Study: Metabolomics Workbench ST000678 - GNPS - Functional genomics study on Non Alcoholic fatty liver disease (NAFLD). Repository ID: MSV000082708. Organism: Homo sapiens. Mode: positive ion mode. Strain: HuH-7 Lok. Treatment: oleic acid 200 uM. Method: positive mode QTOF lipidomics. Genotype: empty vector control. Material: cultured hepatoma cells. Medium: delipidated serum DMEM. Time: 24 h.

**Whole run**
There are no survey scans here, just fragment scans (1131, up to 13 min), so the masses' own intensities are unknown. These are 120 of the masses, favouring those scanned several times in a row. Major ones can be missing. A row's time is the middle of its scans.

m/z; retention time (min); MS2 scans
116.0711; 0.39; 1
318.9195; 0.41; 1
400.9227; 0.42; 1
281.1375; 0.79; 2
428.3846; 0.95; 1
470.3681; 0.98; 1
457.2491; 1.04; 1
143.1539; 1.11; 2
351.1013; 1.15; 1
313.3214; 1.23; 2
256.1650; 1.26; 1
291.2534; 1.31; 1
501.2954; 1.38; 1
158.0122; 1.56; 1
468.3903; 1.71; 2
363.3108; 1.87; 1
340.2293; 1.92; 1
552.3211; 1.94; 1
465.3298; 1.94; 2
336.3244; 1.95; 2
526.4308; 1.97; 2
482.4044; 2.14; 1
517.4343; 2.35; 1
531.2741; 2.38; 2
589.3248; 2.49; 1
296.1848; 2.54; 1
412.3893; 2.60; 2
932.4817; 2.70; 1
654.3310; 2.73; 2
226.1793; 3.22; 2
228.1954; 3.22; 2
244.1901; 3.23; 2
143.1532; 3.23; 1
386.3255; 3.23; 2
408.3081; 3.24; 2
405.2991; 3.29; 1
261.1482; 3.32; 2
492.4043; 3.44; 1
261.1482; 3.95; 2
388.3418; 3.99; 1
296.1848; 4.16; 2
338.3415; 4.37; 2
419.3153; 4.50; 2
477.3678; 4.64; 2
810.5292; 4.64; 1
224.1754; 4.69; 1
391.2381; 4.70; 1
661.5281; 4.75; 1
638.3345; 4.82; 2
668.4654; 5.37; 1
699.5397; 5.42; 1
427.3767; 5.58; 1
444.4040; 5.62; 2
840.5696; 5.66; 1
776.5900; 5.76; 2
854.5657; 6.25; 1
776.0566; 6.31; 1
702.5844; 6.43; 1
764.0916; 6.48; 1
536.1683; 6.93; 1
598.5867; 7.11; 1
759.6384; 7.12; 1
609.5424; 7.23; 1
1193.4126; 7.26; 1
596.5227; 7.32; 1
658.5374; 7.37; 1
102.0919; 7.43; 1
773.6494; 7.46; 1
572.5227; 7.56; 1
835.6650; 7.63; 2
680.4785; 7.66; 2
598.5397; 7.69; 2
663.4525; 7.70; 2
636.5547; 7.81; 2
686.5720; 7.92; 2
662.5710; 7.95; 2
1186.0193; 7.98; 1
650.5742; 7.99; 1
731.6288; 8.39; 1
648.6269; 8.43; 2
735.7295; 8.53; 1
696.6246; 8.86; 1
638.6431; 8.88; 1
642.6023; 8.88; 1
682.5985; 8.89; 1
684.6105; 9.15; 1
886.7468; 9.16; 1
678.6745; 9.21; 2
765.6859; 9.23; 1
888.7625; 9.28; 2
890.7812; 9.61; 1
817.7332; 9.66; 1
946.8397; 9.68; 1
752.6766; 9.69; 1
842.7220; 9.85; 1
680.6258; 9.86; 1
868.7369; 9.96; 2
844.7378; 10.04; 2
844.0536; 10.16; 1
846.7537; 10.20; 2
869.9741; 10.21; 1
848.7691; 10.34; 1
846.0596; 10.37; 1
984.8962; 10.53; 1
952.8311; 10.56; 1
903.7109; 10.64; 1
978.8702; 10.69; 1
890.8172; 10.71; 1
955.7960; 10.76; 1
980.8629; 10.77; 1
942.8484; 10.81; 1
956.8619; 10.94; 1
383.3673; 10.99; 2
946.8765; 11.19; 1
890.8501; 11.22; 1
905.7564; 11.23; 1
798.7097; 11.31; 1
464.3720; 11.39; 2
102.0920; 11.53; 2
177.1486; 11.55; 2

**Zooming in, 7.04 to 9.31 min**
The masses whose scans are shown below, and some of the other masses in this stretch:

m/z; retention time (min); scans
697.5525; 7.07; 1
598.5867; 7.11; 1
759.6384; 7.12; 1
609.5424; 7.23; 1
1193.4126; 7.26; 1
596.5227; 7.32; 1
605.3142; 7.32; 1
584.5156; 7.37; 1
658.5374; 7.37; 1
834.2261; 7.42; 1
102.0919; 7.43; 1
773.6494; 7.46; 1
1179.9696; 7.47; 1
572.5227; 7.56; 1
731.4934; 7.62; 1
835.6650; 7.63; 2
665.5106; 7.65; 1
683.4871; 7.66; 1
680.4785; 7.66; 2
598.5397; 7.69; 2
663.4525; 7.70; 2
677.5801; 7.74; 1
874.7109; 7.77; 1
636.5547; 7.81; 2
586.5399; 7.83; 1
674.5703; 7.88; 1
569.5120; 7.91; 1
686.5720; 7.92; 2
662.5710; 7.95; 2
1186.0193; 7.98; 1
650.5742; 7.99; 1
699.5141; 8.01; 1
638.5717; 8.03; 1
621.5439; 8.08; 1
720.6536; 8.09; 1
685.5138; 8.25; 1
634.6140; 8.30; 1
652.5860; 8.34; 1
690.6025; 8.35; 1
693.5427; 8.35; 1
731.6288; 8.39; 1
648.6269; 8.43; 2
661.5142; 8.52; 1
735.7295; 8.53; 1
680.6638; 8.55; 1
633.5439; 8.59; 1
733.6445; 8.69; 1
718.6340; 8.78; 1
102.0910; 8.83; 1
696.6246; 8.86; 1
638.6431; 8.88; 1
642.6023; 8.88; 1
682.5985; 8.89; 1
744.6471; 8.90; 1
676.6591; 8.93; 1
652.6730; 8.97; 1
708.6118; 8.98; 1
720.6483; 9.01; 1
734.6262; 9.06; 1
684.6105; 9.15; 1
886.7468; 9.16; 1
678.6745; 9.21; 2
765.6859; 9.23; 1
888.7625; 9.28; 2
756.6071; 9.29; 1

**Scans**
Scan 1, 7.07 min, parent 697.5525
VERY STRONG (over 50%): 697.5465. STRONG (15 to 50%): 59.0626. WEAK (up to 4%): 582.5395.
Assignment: Ion formula probably C43H73N2O5+. This ion alone may not settle the call.

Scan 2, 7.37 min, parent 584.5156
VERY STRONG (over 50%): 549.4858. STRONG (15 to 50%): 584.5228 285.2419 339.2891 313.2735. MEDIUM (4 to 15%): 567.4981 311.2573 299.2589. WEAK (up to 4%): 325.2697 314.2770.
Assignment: Ion formula probably C35H68NO5+. The selected precursor is its M+2 isotope peak.

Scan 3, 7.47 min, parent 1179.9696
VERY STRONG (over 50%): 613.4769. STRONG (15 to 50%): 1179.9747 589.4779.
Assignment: Ion formula probably C72H132NaO10+. This ion alone may not settle the call. Some main peaks are unassigned, so the spectrum may be mixed.

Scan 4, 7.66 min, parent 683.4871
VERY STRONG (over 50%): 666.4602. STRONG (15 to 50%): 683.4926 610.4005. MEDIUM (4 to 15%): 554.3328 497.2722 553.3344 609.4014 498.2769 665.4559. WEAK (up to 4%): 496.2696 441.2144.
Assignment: Candidate ion formulas, none certain: C43H63N4O3+, score 0.12. Mass differences fit NH3 to 666.4602.

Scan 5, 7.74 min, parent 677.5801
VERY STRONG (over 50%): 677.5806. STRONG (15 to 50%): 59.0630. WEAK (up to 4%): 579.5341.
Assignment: Ion formula probably C41H77N2O5+. This ion alone may not settle the call.

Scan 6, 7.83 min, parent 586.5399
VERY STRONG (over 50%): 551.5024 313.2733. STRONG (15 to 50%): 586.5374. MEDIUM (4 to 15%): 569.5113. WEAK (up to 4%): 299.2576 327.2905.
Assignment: DG 16:0_16:0, C35H68O5, [M+NH4]+; diacylglycerol by its class-specific fragments. Branching and the place of the chain on the backbone are not determined.
Peak formulas, by exact mass: 313.2733 C19H37O3+; 551.5024 C35H67O4+; 569.5113 C35H69O5+; 586.5374 C35H72NO5+ (precursor)

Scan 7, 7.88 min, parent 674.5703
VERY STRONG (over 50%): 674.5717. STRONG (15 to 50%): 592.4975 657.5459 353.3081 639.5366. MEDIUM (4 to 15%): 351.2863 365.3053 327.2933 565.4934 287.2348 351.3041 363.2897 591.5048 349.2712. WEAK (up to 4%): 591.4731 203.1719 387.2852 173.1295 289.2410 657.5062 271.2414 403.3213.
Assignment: The ion is C42H76NO5+.
Peak formulas, by exact mass: 271.2414 C20H31+; 287.2348 C20H31O+; 349.2712 C22H37O3+; 351.3041 C26H39+; 353.3081 C25H39N+•; 363.2897 C23H39O3+; 365.3053 C23H41O3+; 403.3213 C26H43O3+; 639.5366 C42H71O4+; 657.5459 C42H73O5+; 674.5717 C42H76NO5+ (precursor)

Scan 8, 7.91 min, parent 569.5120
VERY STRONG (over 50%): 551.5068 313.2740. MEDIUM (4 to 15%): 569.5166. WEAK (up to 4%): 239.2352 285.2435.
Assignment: Comes out with scan 6, and together they fit one molecule, C35H68O5, as [M+NH4]+ there and [M+H]+ here. So this ion is probably C35H69O5+.

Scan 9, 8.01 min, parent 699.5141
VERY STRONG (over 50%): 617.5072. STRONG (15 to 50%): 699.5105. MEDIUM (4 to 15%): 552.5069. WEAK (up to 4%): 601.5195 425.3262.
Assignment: Likely inorganic or metal-containing ion.

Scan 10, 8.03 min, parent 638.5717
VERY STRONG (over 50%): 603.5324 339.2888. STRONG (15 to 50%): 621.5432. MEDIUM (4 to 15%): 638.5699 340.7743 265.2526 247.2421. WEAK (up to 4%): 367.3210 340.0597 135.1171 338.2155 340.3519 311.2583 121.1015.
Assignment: Level 3: DG 18:1_18:1 | C39H72O5 | [M+NH4]+. Double-bond positions are not determined.
Peak formulas, by exact mass: 247.2421 C18H31+; 265.2526 C18H33O+; 339.2888 C21H39O3+; 603.5324 C39H71O4+; 621.5432 C39H73O5+; 638.5699 C39H76NO5+ (precursor)

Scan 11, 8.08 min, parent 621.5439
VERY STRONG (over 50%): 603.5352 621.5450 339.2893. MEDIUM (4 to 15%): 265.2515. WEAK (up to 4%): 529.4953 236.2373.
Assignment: Appears at about the same time as scan 10, and the two masses fit one molecule, C39H72O5, as [M+NH4]+ there and [M+H]+ here. So this ion is probably C39H73O5+.
Peak formulas, by exact mass: 265.2515 C18H33O+; 339.2893 C21H39O3+; 603.5352 C39H71O4+; 621.5450 C39H73O5+ (precursor)

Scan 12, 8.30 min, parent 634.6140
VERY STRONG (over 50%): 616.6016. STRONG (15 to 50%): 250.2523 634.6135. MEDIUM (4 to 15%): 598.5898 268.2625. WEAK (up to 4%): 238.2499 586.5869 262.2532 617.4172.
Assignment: C41H80NO3+; most likely C41H79NO3 as [M+H]+. No structure assigned.
Peak formulas, by exact mass: 250.2523 C17H32N+; 268.2625 C17H34NO+; 598.5898 C41H76NO+; 616.6016 C41H78NO2+; 634.6135 C41H80NO3+ (precursor)

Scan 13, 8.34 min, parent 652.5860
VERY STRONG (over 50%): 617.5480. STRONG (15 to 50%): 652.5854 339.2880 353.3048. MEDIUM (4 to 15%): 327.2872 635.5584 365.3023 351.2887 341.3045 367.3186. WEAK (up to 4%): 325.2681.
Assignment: C40H78NO5+; most likely C40H74O5 as [M+NH4]+. No structure assigned.
Peak formulas, by exact mass: 327.2872 C20H39O3+; 339.2880 C21H39O3+; 341.3045 C21H41O3+; 351.2887 C22H39O3+; 353.3048 C22H41O3+; 365.3023 C23H41O3+; 367.3186 C23H43O3+; 617.5480 C40H73O4+; 635.5584 C40H75O5+; 652.5854 C40H78NO5+ (precursor)

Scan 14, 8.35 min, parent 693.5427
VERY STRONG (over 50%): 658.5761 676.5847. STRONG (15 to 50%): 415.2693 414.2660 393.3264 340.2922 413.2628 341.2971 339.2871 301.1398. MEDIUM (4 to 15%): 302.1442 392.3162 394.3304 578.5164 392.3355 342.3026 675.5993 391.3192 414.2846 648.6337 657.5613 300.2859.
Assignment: Ion formula probably C43H74NaO5+. This ion alone may not settle the call.

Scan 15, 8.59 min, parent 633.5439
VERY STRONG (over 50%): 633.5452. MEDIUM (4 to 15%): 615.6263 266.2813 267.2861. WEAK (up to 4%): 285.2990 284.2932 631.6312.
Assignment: Ion formula probably C38H74NaO5+. This ion alone may not settle the call.

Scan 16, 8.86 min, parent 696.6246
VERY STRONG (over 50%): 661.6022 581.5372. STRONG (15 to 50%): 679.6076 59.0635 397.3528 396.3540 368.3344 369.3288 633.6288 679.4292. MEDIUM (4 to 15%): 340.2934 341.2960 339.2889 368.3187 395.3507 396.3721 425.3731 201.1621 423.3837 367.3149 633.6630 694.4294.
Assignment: Ion formula probably C46H82NO3+. A better scan would help confirm this.

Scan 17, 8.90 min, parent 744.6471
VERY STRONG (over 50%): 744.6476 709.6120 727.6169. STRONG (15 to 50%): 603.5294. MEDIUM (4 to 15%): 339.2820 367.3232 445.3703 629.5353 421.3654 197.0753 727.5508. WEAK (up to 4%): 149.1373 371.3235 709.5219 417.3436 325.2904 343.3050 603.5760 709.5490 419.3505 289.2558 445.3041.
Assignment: Ion formula probably C45H87NNaO5+. This ion alone may not settle the call.
Peak formulas, by exact mass: 367.3232 C26H41N+•; 603.5294 C37H72NaO4+; 727.6169 C45H84NaO5+; 744.6476 C45H87NNaO5+ (precursor)

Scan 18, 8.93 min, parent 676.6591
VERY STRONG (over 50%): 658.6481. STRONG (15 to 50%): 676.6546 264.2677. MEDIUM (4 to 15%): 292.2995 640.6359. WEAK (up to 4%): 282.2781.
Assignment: The ion is C44H86NO3+.
Peak formulas, by exact mass: 264.2677 C18H34N+; 292.2995 C20H38N+; 640.6359 C44H82NO+; 658.6481 C44H84NO2+; 676.6546 C44H86NO3+ (precursor)

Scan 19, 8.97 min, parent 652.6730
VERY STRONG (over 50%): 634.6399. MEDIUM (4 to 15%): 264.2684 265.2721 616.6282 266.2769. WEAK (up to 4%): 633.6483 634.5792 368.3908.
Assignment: Candidate ion formulas, none certain: C46H86N+, score 0.25.

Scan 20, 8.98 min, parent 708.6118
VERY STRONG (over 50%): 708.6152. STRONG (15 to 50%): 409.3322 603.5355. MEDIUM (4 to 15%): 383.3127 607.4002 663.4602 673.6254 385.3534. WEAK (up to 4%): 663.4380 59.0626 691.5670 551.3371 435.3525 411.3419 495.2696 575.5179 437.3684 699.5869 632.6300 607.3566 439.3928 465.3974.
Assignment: Ion formula probably C43H82NO6+.
Peak formulas, by exact mass: 383.3127 C23H43O4+; 409.3322 C25H45O4+; 575.5179 C41H67O+; 603.5355 C39H71O4+; 708.6152 C43H82NO6+ (precursor)

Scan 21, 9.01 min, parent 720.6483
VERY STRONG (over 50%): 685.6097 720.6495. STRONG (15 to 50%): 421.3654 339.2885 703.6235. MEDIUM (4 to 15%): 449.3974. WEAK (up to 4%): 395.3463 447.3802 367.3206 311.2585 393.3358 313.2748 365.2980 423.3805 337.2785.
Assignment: diacylglycerol; DG 18:1_24:2; C45H82O5; [M+NH4]+. Double-bond positions are not determined.
Peak formulas, by exact mass: 339.2885 C21H39O3+; 421.3654 C27H49O3+; 449.3974 C29H53O3+; 685.6097 C45H81O4+; 703.6235 C45H83O5+; 720.6495 C45H86NO5+ (precursor)

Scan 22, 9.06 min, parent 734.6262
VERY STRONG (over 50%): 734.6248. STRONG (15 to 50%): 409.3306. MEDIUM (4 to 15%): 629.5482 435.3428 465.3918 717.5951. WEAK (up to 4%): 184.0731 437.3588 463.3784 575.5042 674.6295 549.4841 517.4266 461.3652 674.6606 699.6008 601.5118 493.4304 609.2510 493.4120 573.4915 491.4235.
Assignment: [M+NH4]+ of TG 42:3, C45H80O6 (rule-based lipid annotation).
Peak formulas, by exact mass: 409.3306 C25H45O4+; 463.3784 C29H51O4+; 465.3918 C29H53O4+; 517.4266 C33H57O4+; 549.4841 C35H65O4+; 575.5042 C37H67O4+; 629.5482 C41H73O4+; 734.6248 C45H84NO6+ (precursor)

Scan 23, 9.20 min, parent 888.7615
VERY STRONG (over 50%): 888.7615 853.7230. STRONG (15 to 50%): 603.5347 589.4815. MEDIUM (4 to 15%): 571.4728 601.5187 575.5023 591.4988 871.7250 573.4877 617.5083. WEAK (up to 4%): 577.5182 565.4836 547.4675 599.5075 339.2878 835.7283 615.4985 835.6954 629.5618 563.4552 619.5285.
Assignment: C55H102NO7+; most likely C55H98O7 as [M+NH4]+. No structure assigned. Class: Glycerolipids.
Peak formulas, by exact mass: 339.2878 C21H39O3+; 565.4836 C35H65O5+; 571.4728 C37H63O4+; 573.4877 C37H65O4+; 575.5023 C37H67O4+; 577.5182 C37H69O4+; 589.4815 C37H65O5+; 591.4988 C37H67O5+; 601.5187 C39H69O4+; 603.5347 C39H71O4+; 615.4985 C39H67O5+; 853.7230 C55H97O6+; 888.7615 C55H102NO7+ (precursor)

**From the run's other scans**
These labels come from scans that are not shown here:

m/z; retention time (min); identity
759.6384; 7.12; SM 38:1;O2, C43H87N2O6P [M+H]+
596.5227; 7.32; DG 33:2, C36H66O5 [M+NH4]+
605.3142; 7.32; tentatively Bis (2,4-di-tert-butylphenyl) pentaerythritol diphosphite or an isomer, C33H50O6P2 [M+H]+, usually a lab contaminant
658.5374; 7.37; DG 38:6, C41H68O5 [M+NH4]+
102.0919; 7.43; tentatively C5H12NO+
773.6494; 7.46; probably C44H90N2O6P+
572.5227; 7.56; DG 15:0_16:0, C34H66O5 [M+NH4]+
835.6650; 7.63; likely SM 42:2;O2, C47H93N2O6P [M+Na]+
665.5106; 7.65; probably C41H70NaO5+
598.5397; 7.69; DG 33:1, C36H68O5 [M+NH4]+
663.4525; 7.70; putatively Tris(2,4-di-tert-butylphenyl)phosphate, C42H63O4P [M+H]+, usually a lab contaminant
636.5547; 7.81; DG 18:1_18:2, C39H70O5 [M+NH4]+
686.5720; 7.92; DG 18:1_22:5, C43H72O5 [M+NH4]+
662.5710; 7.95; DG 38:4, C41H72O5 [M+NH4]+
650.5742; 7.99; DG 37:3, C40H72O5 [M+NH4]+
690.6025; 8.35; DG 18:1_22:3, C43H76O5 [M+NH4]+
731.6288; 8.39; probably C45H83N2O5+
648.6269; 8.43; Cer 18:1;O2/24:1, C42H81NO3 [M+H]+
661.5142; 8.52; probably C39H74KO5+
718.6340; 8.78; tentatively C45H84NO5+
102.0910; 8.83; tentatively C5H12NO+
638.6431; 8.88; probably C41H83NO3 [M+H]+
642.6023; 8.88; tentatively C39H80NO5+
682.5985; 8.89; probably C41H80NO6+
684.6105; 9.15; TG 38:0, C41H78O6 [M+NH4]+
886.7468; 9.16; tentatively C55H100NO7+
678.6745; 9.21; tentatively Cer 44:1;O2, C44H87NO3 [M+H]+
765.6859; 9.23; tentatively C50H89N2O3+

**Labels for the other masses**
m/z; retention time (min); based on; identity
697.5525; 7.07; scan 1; tentatively C43H73N2O5+
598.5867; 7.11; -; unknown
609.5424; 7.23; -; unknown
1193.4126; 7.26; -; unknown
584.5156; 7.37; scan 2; perhaps an isotope peak of C35H68NO5+
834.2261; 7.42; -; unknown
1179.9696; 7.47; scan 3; tentatively C72H132NaO10+ (the spectrum may be mixed)
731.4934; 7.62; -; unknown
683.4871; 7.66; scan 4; unknown
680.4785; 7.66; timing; probably [M+NH4]+ of the molecule that gives 663.4525 (putatively Tris(2,4-di-tert-butylphenyl)phosphate), usually a lab contaminant
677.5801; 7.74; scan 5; tentatively C41H77N2O5+
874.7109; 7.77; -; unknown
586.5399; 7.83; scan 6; DG 16:0_16:0, C35H68O5 [M+NH4]+
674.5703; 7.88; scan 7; C42H76NO5+
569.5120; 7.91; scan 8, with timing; probably [M+H]+ of the molecule that gives 586.5399 (DG 16:0_16:0)
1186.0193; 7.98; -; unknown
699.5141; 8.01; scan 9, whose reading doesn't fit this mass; unknown
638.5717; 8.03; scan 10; DG 18:1_18:1, C39H72O5 [M+NH4]+
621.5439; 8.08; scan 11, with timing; probably [M+H]+ of the molecule that gives 638.5717 (DG 18:1_18:1)
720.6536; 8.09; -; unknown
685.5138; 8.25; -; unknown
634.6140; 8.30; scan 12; probably C41H79NO3 [M+H]+
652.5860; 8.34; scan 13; probably C40H74O5 [M+NH4]+
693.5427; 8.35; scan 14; tentatively C43H74NaO5+
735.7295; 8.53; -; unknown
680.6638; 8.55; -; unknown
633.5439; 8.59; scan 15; tentatively C38H74NaO5+
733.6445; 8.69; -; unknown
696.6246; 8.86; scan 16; tentatively C46H82NO3+
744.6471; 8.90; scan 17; tentatively C45H87NNaO5+
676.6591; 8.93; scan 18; C44H86NO3+
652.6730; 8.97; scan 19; unknown
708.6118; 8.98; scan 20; tentatively C43H82NO6+
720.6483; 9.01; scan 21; DG 18:1_24:2, C45H82O5 [M+NH4]+
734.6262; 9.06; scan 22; TG 42:3, C45H80O6 [M+NH4]+
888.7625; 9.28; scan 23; probably C55H98O7 [M+NH4]+
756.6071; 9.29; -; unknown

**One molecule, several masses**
- At 7.70 min, 2 masses probably come from one molecule, putatively Tris(2,4-di-tert-butylphenyl)phosphate (C42H63O4P), usually a lab contaminant: 663.4525 [M+H]+ and 680.4785 [M+NH4]+.
- At 7.83 min, 2 masses probably come from one molecule, DG 16:0_16:0 (C35H68O5): 586.5399 [M+NH4]+ and 569.5120 [M+H]+.
- At 8.03 min, 2 masses probably come from one molecule, DG 18:1_18:1 (C39H72O5): 638.5717 [M+NH4]+ and 621.5439 [M+H]+.